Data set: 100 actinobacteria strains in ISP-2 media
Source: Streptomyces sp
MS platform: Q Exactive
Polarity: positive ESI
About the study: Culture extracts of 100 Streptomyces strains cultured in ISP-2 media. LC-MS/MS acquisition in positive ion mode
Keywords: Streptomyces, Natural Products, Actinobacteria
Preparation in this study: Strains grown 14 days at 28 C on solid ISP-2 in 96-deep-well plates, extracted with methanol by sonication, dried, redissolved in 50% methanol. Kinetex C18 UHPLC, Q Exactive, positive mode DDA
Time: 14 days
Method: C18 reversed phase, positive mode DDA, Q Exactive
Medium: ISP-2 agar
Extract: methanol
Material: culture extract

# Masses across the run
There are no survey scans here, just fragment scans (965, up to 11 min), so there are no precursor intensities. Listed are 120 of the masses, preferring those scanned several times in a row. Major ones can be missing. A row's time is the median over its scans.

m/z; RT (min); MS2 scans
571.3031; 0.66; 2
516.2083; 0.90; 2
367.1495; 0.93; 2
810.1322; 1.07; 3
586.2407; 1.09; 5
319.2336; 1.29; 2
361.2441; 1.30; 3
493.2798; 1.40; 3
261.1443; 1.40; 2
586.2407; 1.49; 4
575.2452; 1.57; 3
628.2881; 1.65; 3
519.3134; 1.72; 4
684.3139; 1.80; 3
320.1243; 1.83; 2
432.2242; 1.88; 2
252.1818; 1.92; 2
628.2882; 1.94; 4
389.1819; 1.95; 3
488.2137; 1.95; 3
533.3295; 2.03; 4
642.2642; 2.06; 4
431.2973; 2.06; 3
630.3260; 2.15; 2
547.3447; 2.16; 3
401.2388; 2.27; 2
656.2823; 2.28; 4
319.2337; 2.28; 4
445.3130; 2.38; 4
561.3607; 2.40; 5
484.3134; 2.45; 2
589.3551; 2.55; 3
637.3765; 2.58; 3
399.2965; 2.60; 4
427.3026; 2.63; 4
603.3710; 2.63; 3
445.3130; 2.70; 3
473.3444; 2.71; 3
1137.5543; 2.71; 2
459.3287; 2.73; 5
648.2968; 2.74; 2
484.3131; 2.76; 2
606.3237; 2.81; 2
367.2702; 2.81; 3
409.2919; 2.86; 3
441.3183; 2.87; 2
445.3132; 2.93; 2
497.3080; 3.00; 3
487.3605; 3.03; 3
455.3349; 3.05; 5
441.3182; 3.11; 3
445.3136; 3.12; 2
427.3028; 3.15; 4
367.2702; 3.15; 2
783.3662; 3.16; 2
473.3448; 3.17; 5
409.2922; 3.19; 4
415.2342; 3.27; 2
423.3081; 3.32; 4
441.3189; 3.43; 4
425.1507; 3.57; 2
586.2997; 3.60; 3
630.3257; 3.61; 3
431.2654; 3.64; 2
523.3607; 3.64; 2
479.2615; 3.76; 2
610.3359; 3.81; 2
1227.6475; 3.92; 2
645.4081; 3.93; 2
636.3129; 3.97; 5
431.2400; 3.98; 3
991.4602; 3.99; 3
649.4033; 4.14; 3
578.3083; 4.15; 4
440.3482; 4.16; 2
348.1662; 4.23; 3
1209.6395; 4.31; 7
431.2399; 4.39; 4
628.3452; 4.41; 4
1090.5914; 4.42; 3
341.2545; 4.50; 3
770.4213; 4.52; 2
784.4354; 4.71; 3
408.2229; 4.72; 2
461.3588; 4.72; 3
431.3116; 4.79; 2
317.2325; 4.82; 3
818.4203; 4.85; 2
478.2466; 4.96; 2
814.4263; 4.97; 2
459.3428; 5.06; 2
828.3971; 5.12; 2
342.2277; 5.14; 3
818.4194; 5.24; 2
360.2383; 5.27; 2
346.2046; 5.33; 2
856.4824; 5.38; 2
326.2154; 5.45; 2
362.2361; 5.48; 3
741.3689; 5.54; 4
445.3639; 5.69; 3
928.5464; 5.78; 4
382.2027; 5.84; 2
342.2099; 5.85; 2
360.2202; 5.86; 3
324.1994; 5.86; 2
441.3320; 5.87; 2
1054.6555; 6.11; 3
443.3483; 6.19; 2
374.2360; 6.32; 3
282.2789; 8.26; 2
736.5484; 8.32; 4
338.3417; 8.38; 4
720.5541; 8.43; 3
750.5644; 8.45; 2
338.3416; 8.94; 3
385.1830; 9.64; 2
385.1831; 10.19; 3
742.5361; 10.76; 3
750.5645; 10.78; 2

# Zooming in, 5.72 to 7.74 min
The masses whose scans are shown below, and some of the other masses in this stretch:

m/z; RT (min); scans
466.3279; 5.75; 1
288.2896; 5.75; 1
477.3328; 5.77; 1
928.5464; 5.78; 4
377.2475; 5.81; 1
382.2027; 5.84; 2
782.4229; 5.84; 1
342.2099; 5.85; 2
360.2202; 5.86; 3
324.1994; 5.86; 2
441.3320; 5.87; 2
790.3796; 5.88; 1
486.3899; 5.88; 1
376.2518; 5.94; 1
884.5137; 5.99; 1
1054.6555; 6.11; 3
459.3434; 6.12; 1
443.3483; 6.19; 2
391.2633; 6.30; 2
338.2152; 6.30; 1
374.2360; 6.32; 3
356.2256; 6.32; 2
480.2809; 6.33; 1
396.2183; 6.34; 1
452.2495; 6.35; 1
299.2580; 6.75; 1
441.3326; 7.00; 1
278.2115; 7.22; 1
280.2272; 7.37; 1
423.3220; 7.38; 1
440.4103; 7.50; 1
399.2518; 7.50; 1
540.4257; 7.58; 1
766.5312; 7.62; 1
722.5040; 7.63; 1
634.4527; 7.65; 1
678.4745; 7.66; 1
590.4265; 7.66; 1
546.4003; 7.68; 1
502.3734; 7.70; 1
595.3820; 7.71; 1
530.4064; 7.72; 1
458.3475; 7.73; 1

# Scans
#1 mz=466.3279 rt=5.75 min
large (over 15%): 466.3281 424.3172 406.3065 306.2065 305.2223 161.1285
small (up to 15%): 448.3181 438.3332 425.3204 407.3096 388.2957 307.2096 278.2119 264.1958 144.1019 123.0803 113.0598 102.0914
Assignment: Best ion formula, uncertain: C25H44N3O5+. Estimated probability 0.86.
Peak assignments: m/z 102.0914 C5H12NO+; m/z 113.0598 C6H9O2+; m/z 123.0803 C8H11O+; m/z 144.1019 C7H14NO2+; m/z 161.1285 C7H17N2O2+; m/z 264.1958 C16H26NO2+; m/z 278.2119 C17H28NO2+; m/z 305.2223 C18H29N2O2+; m/z 306.2065 C18H28NO3+; m/z 388.2957 C23H38N3O2+ (C2H6O3 lost); m/z 406.3065 C23H40N3O3+ (C2H4O2 lost); m/z 424.3172 C23H42N3O4+ (C2H2O lost); m/z 438.3332 C24H44N3O4+ (CO lost); m/z 448.3181 C25H42N3O4+ (H2O lost); m/z 466.3281 precursor

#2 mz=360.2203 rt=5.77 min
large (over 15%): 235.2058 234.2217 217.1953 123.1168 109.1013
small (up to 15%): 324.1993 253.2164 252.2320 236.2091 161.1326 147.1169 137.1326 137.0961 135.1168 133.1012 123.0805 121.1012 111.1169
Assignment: Ion C18H34NO4S+, likely [M+H]+ of C18H33NO4S; structure open. Estimated probability 0.75.
Peak assignments: m/z 109.1013 C8H13+; m/z 111.1169 C8H15+; m/z 121.1012 C9H13+; m/z 123.0805 C8H11O+; m/z 123.1168 C9H15+; m/z 133.1012 C10H13+; m/z 135.1168 C10H15+; m/z 137.0961 C9H13O+; m/z 137.1326 C10H17+; m/z 147.1169 C11H15+; m/z 161.1326 C12H17+; m/z 217.1953 C16H25+; m/z 234.2217 C16H28N+; m/z 235.2058 C16H27O+; m/z 252.2320 C16H30NO+; m/z 253.2164 C16H29O2+; m/z 324.1993 C18H30NO2S+ (2 H2O lost)

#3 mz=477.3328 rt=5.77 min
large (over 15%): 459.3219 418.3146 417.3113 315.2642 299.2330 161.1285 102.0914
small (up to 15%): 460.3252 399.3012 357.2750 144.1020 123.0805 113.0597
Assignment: Best ion formula, uncertain: C27H45N2O5+. Estimated probability 0.82.
Peak assignments: m/z 102.0914 C5H12NO+; m/z 144.1020 C7H14NO2+; m/z 161.1285 C7H17N2O2+; m/z 299.2330 C16H31N2O3+; m/z 315.2642 C17H35N2O3+; m/z 357.2750 C19H37N2O4+; m/z 399.3012 C25H39N2O2+ (C2H6O3 lost); m/z 417.3113 C25H41N2O3+ (C2H4O2 lost); m/z 459.3219 C27H43N2O4+ (H2O lost)

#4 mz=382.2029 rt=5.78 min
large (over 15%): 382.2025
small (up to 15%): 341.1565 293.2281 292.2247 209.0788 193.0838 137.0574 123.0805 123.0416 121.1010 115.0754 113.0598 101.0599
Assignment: Elutes with scan 2, and the two masses fit one molecule, C18H33NO4S, as [M+H]+ there and [M+Na]+ here. So this ion is probably C18H33NNaO4S+.
Peak assignments: m/z 101.0599 C5H9O2+; m/z 113.0598 C6H9O2+; m/z 115.0754 C6H11O2+; m/z 121.1010 C9H13+; m/z 123.0416 C5H8NaO2+; m/z 123.0805 C8H11O+; m/z 137.0574 C6H10NaO2+; m/z 193.0838 C9H14NaO3+; m/z 209.0788 C9H14NaO4+; m/z 292.2247 C16H31NNaO2+ (C2H2O2S lost); m/z 382.2025 precursor

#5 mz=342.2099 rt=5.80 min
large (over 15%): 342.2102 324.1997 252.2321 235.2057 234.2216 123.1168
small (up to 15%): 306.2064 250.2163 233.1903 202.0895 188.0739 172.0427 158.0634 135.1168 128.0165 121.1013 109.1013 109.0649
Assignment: Comes out with scan 2, and the two masses fit one molecule, C18H33NO4S, as [M+H]+ there and [M+H-H2O]+ here. The ion is then C18H32NO3S+.
Peak assignments: m/z 109.0649 C7H9O+; m/z 109.1013 C8H13+; m/z 121.1013 C9H13+; m/z 123.1168 C9H15+; m/z 128.0165 C5H6NOS+; m/z 135.1168 C10H15+; m/z 158.0634 C7H12NOS+; m/z 172.0427 C7H10NO2S+; m/z 188.0739 C8H14NO2S+; m/z 202.0895 C9H16NO2S+; m/z 233.1903 C16H25O+; m/z 234.2216 C16H28N+; m/z 235.2057 C16H27O+; m/z 250.2163 C16H28NO+ (C2H4O2S lost); m/z 252.2321 C16H30NO+ (C2H2O2S lost); m/z 306.2064 C18H28NO3+; m/z 324.1997 C18H30NO2S+ (H2O lost); m/z 342.2102 precursor

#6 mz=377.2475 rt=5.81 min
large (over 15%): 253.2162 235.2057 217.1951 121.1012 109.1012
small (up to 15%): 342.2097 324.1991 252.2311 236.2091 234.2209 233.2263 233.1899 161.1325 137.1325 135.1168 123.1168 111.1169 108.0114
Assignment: Appears at about the same time as scan 2, and the two masses fit one molecule, C18H33NO4S, as [M+H]+ there and [M+NH4]+ here. The ion is then C18H37N2O4S+.
Peak assignments: m/z 108.0114 C2H6NO2S+; m/z 109.1012 C8H13+; m/z 111.1169 C8H15+; m/z 121.1012 C9H13+; m/z 123.1168 C9H15+; m/z 135.1168 C10H15+; m/z 137.1325 C10H17+; m/z 161.1325 C12H17+; m/z 217.1951 C16H25+; m/z 233.1899 C16H25O+; m/z 233.2263 C17H29+; m/z 234.2209 C16H28N+; m/z 235.2057 C16H27O+; m/z 252.2311 C16H30NO+; m/z 253.2162 C16H29O2+; m/z 324.1991 C18H30NO2S+ (2 H2O + NH3 lost); m/z 342.2097 C18H32NO3S+ (H2O + NH3 lost)

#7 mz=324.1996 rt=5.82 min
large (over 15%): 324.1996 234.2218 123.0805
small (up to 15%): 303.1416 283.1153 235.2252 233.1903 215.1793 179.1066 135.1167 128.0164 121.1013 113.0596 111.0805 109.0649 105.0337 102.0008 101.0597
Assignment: Appears at about the same time as scan 2, and the two masses fit one molecule, C18H33NO4S, as [M+H]+ there and [M+H-2H2O]+ here. So this ion is probably C18H30NO2S+.
Peak assignments: m/z 101.0597 C5H9O2+; m/z 102.0008 C3H4NOS+; m/z 105.0337 C7H5O+; m/z 109.0649 C7H9O+; m/z 111.0805 C7H11O+; m/z 113.0596 C6H9O2+; m/z 121.1013 C9H13+; m/z 123.0805 C8H11O+; m/z 128.0164 C5H6NOS+; m/z 135.1167 C10H15+; m/z 179.1066 C11H15O2+; m/z 215.1793 C16H23+; m/z 233.1903 C16H25O+ (C2H5NOS lost); m/z 234.2218 C16H28N+ (C2H2O2S lost); m/z 324.1996 precursor

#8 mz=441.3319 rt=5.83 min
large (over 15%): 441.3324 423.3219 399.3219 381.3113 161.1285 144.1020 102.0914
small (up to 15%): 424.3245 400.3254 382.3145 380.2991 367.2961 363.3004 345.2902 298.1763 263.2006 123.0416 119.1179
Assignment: Best ion formula, uncertain: C24H45N2O5+. Estimated probability 0.65.
Peak assignments: m/z 102.0914 C5H12NO+; m/z 144.1020 C7H14NO2+; m/z 161.1285 C7H17N2O2+; m/z 263.2006 C17H27O2+; m/z 345.2902 C22H37N2O+; m/z 363.3004 C22H39N2O2+ (C2H6O3 lost); m/z 367.2961 C21H39N2O3+ (C3H6O2 lost); m/z 381.3113 C22H41N2O3+ (C2H4O2 lost); m/z 399.3219 C22H43N2O4+ (C2H2O lost); m/z 423.3219 C24H43N2O4+ (H2O lost); m/z 441.3324 precursor

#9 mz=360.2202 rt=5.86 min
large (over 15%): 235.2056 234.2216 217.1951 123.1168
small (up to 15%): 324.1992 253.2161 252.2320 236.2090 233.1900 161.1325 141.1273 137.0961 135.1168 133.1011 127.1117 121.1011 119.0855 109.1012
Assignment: Ion C18H34NO4S+, likely [M+H]+ of C18H33NO4S; structure open. Estimated probability 0.75.
Peak assignments: m/z 109.1012 C8H13+; m/z 119.0855 C9H11+; m/z 121.1011 C9H13+; m/z 123.1168 C9H15+; m/z 127.1117 C8H15O+; m/z 133.1011 C10H13+; m/z 135.1168 C10H15+; m/z 137.0961 C9H13O+; m/z 141.1273 C9H17O+; m/z 161.1325 C12H17+; m/z 217.1951 C16H25+; m/z 233.1900 C16H25O+; m/z 234.2216 C16H28N+; m/z 235.2056 C16H27O+; m/z 252.2320 C16H30NO+; m/z 253.2161 C16H29O2+; m/z 324.1992 C18H30NO2S+ (2 H2O lost)

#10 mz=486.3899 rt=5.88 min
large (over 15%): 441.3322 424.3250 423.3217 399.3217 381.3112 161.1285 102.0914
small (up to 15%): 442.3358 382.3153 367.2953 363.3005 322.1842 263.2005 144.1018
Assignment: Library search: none. Ranked ion formulas (unconfirmed): C26H52N3O5+, score 0.23. Neutral losses: C2H7N to 441.3322.

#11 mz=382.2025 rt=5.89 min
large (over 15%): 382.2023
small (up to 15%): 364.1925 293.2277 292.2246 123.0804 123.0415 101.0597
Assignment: Comes out with scan 2, and together they fit one molecule, C18H33NO4S, as [M+H]+ there and [M+Na]+ here. That would make the ion C18H33NNaO4S+.
Peak assignments: m/z 123.0804 C8H11O+; m/z 292.2246 C16H31NNaO2+ (C2H2O2S lost); m/z 364.1925 C18H31NNaO3S+ (H2O lost); m/z 382.2023 precursor

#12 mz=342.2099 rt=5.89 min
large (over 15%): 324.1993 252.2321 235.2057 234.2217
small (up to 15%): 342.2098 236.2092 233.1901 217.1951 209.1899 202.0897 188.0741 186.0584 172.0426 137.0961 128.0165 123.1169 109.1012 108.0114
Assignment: Comes out with scan 2, and together they fit one molecule, C18H33NO4S, as [M+H]+ there and [M+H-H2O]+ here. The ion is then C18H32NO3S+.
Peak assignments: m/z 108.0114 C2H6NO2S+; m/z 109.1012 C8H13+; m/z 123.1169 C9H15+; m/z 128.0165 C5H6NOS+; m/z 137.0961 C9H13O+; m/z 172.0426 C7H10NO2S+; m/z 186.0584 C8H12NO2S+; m/z 188.0741 C8H14NO2S+; m/z 202.0897 C9H16NO2S+; m/z 209.1899 C14H25O+; m/z 217.1951 C16H25+; m/z 233.1901 C16H25O+; m/z 234.2217 C16H28N+; m/z 235.2057 C16H27O+; m/z 252.2321 C16H30NO+ (C2H2O2S lost); m/z 324.1993 C18H30NO2S+ (H2O lost); m/z 342.2098 precursor

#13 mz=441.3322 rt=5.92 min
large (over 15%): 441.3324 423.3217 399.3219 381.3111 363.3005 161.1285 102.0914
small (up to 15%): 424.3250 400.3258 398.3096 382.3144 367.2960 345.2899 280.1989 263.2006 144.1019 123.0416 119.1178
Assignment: Best ion formula, uncertain: C24H45N2O5+. Estimated probability 0.65.
Peak assignments: m/z 102.0914 C5H12NO+; m/z 119.1178 C5H15N2O+; m/z 144.1019 C7H14NO2+; m/z 161.1285 C7H17N2O2+; m/z 263.2006 C17H27O2+; m/z 345.2899 C22H37N2O+; m/z 363.3005 C22H39N2O2+ (C2H6O3 lost); m/z 367.2960 C21H39N2O3+ (C3H6O2 lost); m/z 381.3111 C22H41N2O3+ (C2H4O2 lost); m/z 399.3219 C22H43N2O4+ (C2H2O lost); m/z 423.3217 C24H43N2O4+ (H2O lost); m/z 441.3324 precursor

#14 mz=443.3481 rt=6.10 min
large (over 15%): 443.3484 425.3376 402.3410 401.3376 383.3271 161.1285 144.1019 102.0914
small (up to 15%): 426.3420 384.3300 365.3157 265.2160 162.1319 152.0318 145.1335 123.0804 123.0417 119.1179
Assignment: Ion C24H47N2O5+, likely [M+H]+ of C24H46N2O5; structure open. Estimated probability 0.78.
Peak assignments: m/z 102.0914 C5H12NO+; m/z 119.1179 C5H15N2O+; m/z 123.0804 C8H11O+; m/z 144.1019 C7H14NO2+; m/z 145.1335 C7H17N2O+; m/z 161.1285 C7H17N2O2+; m/z 265.2160 C17H29O2+; m/z 365.3157 C22H41N2O2+ (C2H6O3 lost); m/z 383.3271 C22H43N2O3+ (C2H4O2 lost); m/z 401.3376 C22H45N2O4+ (C2H2O lost); m/z 425.3376 C24H45N2O4+ (H2O lost); m/z 443.3484 precursor

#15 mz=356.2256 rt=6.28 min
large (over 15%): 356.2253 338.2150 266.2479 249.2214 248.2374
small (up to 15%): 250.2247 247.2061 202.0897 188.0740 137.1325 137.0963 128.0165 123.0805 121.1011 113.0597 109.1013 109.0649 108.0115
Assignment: Best ion formula, uncertain: C19H34NO3S+. Estimated probability 0.85.
Peak assignments: m/z 108.0115 C2H6NO2S+; m/z 109.0649 C7H9O+; m/z 109.1013 C8H13+; m/z 113.0597 C6H9O2+; m/z 121.1011 C9H13+; m/z 123.0805 C8H11O+; m/z 128.0165 C5H6NOS+; m/z 137.0963 C9H13O+; m/z 137.1325 C10H17+; m/z 188.0740 C8H14NO2S+; m/z 202.0897 C9H16NO2S+; m/z 247.2061 C17H27O+; m/z 248.2374 C17H30N+; m/z 249.2214 C17H29O+; m/z 266.2479 C17H32NO+ (C2H2O2S lost); m/z 338.2150 C19H32NO2S+ (H2O lost); m/z 356.2253 precursor

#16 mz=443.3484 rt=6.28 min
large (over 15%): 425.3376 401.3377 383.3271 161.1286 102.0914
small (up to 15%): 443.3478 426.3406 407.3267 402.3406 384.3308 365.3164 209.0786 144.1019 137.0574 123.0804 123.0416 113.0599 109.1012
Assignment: Ion C24H47N2O5+, likely [M+H]+ of C24H46N2O5; structure open. Estimated probability 0.78.
Peak assignments: m/z 102.0914 C5H12NO+; m/z 109.1012 C8H13+; m/z 113.0599 C6H9O2+; m/z 123.0804 C8H11O+; m/z 144.1019 C7H14NO2+; m/z 161.1286 C7H17N2O2+; m/z 365.3164 C22H41N2O2+ (C2H6O3 lost); m/z 383.3271 C22H43N2O3+ (C2H4O2 lost); m/z 401.3377 C22H45N2O4+ (C2H2O lost); m/z 407.3267 C24H43N2O3+ (2 H2O lost); m/z 425.3376 C24H45N2O4+ (H2O lost); m/z 443.3478 precursor

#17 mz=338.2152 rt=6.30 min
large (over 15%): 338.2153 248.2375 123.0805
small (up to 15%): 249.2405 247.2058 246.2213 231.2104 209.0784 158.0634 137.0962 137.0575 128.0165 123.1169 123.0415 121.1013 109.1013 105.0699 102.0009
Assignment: Best ion formula, uncertain: C19H32NO2S+. Estimated probability 0.58.
Peak assignments: m/z 102.0009 C3H4NOS+; m/z 105.0699 C8H9+; m/z 109.1013 C8H13+; m/z 121.1013 C9H13+; m/z 123.0805 C8H11O+; m/z 123.1169 C9H15+; m/z 128.0165 C5H6NOS+; m/z 137.0962 C9H13O+; m/z 158.0634 C7H12NOS+; m/z 231.2104 C17H27+; m/z 246.2213 C17H28N+ (C2H4O2S lost); m/z 247.2058 C17H27O+ (C2H5NOS lost); m/z 248.2375 C17H30N+ (C2H2O2S lost); m/z 338.2153 precursor

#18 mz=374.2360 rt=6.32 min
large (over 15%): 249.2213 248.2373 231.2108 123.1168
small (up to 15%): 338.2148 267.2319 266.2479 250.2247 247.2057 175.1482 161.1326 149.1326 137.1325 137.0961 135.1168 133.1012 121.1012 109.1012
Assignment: Ion C19H36NO4S+, likely [M+H]+ of C19H35NO4S; structure open. Estimated probability 0.82.
Peak assignments: m/z 109.1012 C8H13+; m/z 121.1012 C9H13+; m/z 123.1168 C9H15+; m/z 133.1012 C10H13+; m/z 135.1168 C10H15+; m/z 137.0961 C9H13O+; m/z 137.1325 C10H17+; m/z 149.1326 C11H17+; m/z 161.1326 C12H17+; m/z 175.1482 C13H19+; m/z 231.2108 C17H27+; m/z 247.2057 C17H27O+; m/z 248.2373 C17H30N+; m/z 249.2213 C17H29O+; m/z 266.2479 C17H32NO+; m/z 267.2319 C17H31O2+; m/z 338.2148 C19H32NO2S+ (2 H2O lost)

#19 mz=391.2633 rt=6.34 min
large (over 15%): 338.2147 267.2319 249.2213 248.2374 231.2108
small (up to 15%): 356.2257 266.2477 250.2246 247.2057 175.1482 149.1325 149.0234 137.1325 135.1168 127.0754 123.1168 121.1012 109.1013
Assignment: Appears at about the same time as scan 18, and the two masses fit one molecule, C19H35NO4S, as [M+H]+ there and [M+NH4]+ here. That would make the ion C19H39N2O4S+.
Peak assignments: m/z 109.1013 C8H13+; m/z 121.1012 C9H13+; m/z 123.1168 C9H15+; m/z 127.0754 C7H11O2+; m/z 135.1168 C10H15+; m/z 137.1325 C10H17+; m/z 149.0234 C8H5O3+; m/z 149.1325 C11H17+; m/z 175.1482 C13H19+; m/z 231.2108 C17H27+; m/z 247.2057 C17H27O+; m/z 248.2374 C17H30N+; m/z 249.2213 C17H29O+; m/z 266.2477 C17H32NO+; m/z 267.2319 C17H31O2+; m/z 338.2147 C19H32NO2S+ (2 H2O + NH3 lost); m/z 356.2257 C19H34NO3S+ (H2O + NH3 lost)

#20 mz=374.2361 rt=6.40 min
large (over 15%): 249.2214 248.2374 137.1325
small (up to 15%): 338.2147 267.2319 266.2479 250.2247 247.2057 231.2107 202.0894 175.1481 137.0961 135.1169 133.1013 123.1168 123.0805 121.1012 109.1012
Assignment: Ion C19H36NO4S+, likely [M+H]+ of C19H35NO4S; structure open. Estimated probability 0.82.
Peak assignments: m/z 109.1012 C8H13+; m/z 121.1012 C9H13+; m/z 123.0805 C8H11O+; m/z 123.1168 C9H15+; m/z 133.1013 C10H13+; m/z 135.1169 C10H15+; m/z 137.0961 C9H13O+; m/z 137.1325 C10H17+; m/z 175.1481 C13H19+; m/z 202.0894 C9H16NO2S+; m/z 231.2107 C17H27+; m/z 247.2057 C17H27O+; m/z 248.2374 C17H30N+; m/z 249.2214 C17H29O+; m/z 266.2479 C17H32NO+; m/z 267.2319 C17H31O2+; m/z 338.2147 C19H32NO2S+ (2 H2O lost)

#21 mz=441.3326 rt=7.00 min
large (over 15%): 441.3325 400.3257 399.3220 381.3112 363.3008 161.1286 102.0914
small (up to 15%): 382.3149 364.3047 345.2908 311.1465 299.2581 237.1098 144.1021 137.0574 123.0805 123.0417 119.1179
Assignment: Best ion formula, uncertain: C24H45N2O5+. Estimated probability 0.65.
Peak assignments: m/z 102.0914 C5H12NO+; m/z 119.1179 C5H15N2O+; m/z 123.0805 C8H11O+; m/z 144.1021 C7H14NO2+; m/z 161.1286 C7H17N2O2+; m/z 299.2581 C18H35O3+; m/z 345.2908 C22H37N2O+; m/z 363.3008 C22H39N2O2+ (C2H6O3 lost); m/z 381.3112 C22H41N2O3+ (C2H4O2 lost); m/z 399.3220 C22H43N2O4+ (C2H2O lost); m/z 441.3325 precursor

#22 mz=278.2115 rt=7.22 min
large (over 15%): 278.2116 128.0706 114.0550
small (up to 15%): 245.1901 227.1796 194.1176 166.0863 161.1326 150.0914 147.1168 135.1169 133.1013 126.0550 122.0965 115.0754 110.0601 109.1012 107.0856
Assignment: The ion is C17H28NO2+. Estimated probability 0.97.
Peak assignments: m/z 107.0856 C8H11+; m/z 109.1012 C8H13+; m/z 110.0601 C6H8NO+; m/z 114.0550 C5H8NO2+; m/z 115.0754 C6H11O2+; m/z 122.0965 C8H12N+; m/z 126.0550 C6H8NO2+; m/z 128.0706 C6H10NO2+; m/z 133.1013 C10H13+; m/z 135.1169 C10H15+; m/z 147.1168 C11H15+; m/z 150.0914 C9H12NO+; m/z 161.1326 C12H17+; m/z 166.0863 C9H12NO2+; m/z 194.1176 C11H16NO2+ (C6H12 lost); m/z 278.2116 precursor

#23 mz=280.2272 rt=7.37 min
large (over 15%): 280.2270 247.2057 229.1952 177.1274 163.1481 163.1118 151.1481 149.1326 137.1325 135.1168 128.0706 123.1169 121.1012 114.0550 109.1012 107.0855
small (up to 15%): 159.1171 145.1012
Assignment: The ion is C17H30NO2+. Estimated probability 0.99.
Peak assignments: m/z 107.0855 C8H11+; m/z 109.1012 C8H13+; m/z 114.0550 C5H8NO2+; m/z 121.1012 C9H13+; m/z 123.1169 C9H15+; m/z 128.0706 C6H10NO2+; m/z 135.1168 C10H15+; m/z 137.1325 C10H17+; m/z 145.1012 C11H13+; m/z 149.1326 C11H17+; m/z 151.1481 C11H19+; m/z 163.1118 C11H15O+; m/z 163.1481 C12H19+; m/z 177.1274 C12H17O+; m/z 280.2270 precursor

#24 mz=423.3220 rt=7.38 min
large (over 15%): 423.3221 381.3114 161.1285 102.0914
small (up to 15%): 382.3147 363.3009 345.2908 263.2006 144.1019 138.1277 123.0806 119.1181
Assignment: Best ion formula, uncertain: C24H43N2O4+. Estimated probability 0.58.
Peak assignments: m/z 102.0914 C5H12NO+; m/z 119.1181 C5H15N2O+; m/z 138.1277 C9H16N+; m/z 144.1019 C7H14NO2+; m/z 161.1285 C7H17N2O2+; m/z 263.2006 C17H27O2+; m/z 363.3009 C22H39N2O2+ (C2H4O2 lost); m/z 381.3114 C22H41N2O3+ (C2H2O lost); m/z 423.3221 precursor

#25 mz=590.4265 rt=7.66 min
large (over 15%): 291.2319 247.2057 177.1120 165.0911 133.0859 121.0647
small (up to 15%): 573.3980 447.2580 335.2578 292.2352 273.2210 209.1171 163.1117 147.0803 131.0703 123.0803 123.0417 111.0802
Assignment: Tentatively CCCCCCCCCc1ccc(OCCOCCOCCOCCOCCOCCOCCOCCO)cc1 or a related isomer (C31H56O9, [M+NH4]+). Estimated probability 0.52.
Structure candidates for C31H56O9 [M+NH4]+, most likely first: 32% CCCCCCCCCc1ccc(OCCOCCOCCOCCOCCOCCOCCOCCO)cc1; 6% CCCCCCC(C)(C)c1ccc(OCCOCCOCCOCCOCCOCCOCCOCCO)cc1; 4% CCC(C)CCC(CC)c1ccc(OCCOCCOCCOCCOCCOCCOCCOCCO)cc1; 4% CCCCC(CCCC)c1ccc(OCCOCCOCCOCCOCCOCCOCCOCCO)cc1; 3% CCCCCC(C)(CC)c1ccc(OCCOCCOCCOCCOCCOCCOCCOCCO)cc1; 51% not listed
Peak assignments: m/z 111.0802 C7H11O+; m/z 121.0647 C8H9O+; m/z 123.0803 C8H11O+; m/z 131.0703 C6H11O3+; m/z 147.0803 C10H11O+; m/z 163.1117 C11H15O+; m/z 165.0911 C10H13O2+; m/z 209.1171 C12H17O3+; m/z 247.2057 C17H27O+; m/z 273.2210 C19H29O+; m/z 291.2319 C19H31O2+; m/z 447.2580 C22H39O9+; m/z 573.3980 C31H57O9+ (NH3 lost)

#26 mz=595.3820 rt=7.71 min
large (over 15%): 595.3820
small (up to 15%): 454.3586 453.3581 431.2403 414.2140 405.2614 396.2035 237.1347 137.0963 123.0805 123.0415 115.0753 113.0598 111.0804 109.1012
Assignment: Comes out with scan 25, and together they fit one molecule, C31H56O9, as [M+NH4]+ there and [M+Na]+ here. That would make the ion C31H56NaO9+.

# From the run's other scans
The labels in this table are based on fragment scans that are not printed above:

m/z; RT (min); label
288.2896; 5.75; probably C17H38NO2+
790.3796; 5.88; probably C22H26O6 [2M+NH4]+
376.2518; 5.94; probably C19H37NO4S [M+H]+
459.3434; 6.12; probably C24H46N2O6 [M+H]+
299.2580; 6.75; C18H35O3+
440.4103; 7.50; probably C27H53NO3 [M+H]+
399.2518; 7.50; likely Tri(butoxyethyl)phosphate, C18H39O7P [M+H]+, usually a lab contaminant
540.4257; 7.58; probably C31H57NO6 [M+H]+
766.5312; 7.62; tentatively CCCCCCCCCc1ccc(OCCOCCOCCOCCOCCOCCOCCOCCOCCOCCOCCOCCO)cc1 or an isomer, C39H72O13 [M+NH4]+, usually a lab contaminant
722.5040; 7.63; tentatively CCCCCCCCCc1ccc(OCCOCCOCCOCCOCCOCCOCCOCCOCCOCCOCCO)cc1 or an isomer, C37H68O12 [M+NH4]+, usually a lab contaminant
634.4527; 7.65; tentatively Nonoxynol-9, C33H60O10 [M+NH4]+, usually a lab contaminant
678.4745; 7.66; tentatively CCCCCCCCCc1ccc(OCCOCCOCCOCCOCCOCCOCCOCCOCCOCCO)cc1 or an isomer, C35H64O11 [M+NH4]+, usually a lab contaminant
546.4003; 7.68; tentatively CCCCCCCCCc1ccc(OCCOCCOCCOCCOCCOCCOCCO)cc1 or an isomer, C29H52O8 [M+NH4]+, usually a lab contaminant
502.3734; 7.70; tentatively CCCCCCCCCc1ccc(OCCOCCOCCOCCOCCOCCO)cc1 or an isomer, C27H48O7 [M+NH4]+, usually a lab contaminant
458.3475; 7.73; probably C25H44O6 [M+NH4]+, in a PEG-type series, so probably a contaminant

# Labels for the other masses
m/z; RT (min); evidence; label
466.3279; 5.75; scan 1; tentatively C25H44N3O5+
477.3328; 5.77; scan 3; tentatively C27H45N2O5+
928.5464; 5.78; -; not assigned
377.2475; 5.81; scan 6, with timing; probably [M+NH4]+ of the molecule that gives 360.2202 (C18H33NO4S)
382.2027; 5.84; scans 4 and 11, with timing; probably [M+Na]+ of the molecule that gives 360.2202 (C18H33NO4S)
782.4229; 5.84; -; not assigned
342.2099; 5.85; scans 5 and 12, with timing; probably [M+H-H2O]+ of the molecule that gives 360.2202 (C18H33NO4S)
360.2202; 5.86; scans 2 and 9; probably C18H33NO4S [M+H]+
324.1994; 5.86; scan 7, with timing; probably [M+H-2H2O]+ of the molecule that gives 360.2202 (C18H33NO4S)
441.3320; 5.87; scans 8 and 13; tentatively C24H45N2O5+
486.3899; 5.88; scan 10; not assigned
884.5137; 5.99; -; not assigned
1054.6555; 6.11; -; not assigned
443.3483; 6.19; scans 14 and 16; probably C24H46N2O5 [M+H]+
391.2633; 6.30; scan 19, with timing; probably [M+NH4]+ of the molecule that gives 374.2360 (C19H35NO4S)
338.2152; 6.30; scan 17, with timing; probably [M+H-2H2O]+ of the molecule that gives 374.2360 (C19H35NO4S)
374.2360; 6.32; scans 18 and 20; probably C19H35NO4S [M+H]+
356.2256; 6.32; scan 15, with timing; probably [M+H-H2O]+ of the molecule that gives 374.2360 (C19H35NO4S)
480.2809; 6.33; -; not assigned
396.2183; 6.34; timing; probably [M+Na]+ of the molecule that gives 374.2360 (C19H35NO4S)
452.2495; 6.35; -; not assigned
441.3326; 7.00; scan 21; tentatively C24H45N2O5+
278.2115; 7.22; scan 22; C17H28NO2+
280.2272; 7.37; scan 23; C17H30NO2+
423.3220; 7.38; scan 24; tentatively C24H43N2O4+
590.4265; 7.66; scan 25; tentatively CCCCCCCCCc1ccc(OCCOCCOCCOCCOCCOCCOCCOCCO)cc1 or an isomer, C31H56O9 [M+NH4]+, usually a lab contaminant
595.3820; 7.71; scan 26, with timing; probably [M+Na]+ of the molecule that gives 590.4265 (tentatively CCCCCCCCCc1ccc(OCCOCCOCCOCCOCCOCCOCCOCCO)cc1 or an isomer), usually a lab contaminant
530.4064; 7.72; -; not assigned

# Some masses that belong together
- At 5.86 min, 5 masses probably come from one molecule, C18H33NO4S: 360.2202 [M+H]+, 382.2027 [M+Na]+, 377.2475 [M+NH4]+, 342.2099 [M+H-H2O]+ and 324.1994 [M+H-2H2O]+.
- At 6.32 min, 5 masses probably come from one molecule, C19H35NO4S: 374.2360 [M+H]+, 396.2183 [M+Na]+, 391.2633 [M+NH4]+, 356.2256 [M+H-H2O]+ and 338.2152 [M+H-2H2O]+.
- At 7.66 min, 2 masses probably come from one molecule, tentatively CCCCCCCCCc1ccc(OCCOCCOCCOCCOCCOCCOCCOCCO)cc1 or an isomer (C31H56O9), usually a lab contaminant: 590.4265 [M+NH4]+ and 595.3820 [M+Na]+.